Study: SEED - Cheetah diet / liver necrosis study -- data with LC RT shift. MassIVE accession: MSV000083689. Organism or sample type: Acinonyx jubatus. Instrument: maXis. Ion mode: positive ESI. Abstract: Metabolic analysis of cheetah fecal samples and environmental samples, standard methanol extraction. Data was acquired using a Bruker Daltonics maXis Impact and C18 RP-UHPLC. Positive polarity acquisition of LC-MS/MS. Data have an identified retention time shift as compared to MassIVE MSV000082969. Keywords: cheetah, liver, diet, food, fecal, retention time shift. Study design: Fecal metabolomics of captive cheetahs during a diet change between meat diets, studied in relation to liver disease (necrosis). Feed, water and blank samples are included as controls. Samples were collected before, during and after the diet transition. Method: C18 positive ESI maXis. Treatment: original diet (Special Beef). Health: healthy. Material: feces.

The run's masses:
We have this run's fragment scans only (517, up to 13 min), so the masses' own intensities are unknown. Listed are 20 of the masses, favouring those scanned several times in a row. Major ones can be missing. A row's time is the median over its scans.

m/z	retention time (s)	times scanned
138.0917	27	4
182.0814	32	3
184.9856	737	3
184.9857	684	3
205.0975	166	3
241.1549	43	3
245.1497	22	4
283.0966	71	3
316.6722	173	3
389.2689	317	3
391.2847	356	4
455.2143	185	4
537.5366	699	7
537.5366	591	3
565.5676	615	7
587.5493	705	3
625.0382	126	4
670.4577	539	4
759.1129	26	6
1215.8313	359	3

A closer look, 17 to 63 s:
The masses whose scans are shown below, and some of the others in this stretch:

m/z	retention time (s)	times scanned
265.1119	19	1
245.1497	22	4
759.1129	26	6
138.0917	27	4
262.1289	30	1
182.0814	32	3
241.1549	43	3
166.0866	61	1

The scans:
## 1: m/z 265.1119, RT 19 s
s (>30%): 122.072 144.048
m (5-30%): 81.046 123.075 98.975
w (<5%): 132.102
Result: The ion is C12H17N4OS+. Estimated probability 1.00.
Assigned peaks:
144.048 = C6H10NOS+
122.072 = C6H8N3+
81.046 = C4H5N2+

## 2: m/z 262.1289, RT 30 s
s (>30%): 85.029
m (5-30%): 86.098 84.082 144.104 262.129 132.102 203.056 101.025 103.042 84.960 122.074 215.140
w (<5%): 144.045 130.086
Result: Lipid: CAR 4:1;O2 (C11H19NO6, [M+H]+).
Assigned peaks:
262.129 = C11H20NO6+ precursor
203.056 = C8H11O6+
144.045 = C9H6NO+
132.102 = C6H14NO2+
130.086 = C6H12NO2+
85.029 = C4H5O2+

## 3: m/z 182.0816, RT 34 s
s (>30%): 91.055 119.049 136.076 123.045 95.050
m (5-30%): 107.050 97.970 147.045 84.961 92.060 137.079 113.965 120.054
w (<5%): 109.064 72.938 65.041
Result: C9H11NO3, seen as [M+H]+. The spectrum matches Tyrosine, c1cc(CC(N)C(=O)O)ccc1O (MSI level 2).
Assigned peaks:
147.045 = C9H7O2+
136.076 = C8H10NO+ tyrosine immonium
123.045 = C7H7O2+
119.049 = C8H7O+
107.050 = C7H7O+ hydroxybenzyl
95.050 = C6H7O+ (*c1ccc(O)cc1)
91.055 = C7H7+ benzyl/tropylium

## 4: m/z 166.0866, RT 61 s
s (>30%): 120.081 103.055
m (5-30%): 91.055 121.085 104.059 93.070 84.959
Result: Putatively Phenylalanine (C9H11NO2, [M+H]+): NC(Cc1ccccc1)C(=O)O.
Assigned peaks:
120.081 = C8H10N+ phenylalanine immonium
103.055 = C8H7+
93.070 = C7H9+ (*Cc1ccccc1)
91.055 = C7H7+ benzyl/tropylium

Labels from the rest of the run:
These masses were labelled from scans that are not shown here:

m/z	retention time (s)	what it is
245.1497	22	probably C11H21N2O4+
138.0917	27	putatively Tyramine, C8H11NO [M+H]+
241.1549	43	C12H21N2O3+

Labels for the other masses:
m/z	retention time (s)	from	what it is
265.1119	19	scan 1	C12H17N4OS+
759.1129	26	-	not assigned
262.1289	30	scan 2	CAR 4:1;O2, C11H19NO6 [M+H]+
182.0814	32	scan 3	putatively Tyrosine, C9H11NO3 [M+H]+
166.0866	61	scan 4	putatively Phenylalanine, C9H11NO2 [M+H]+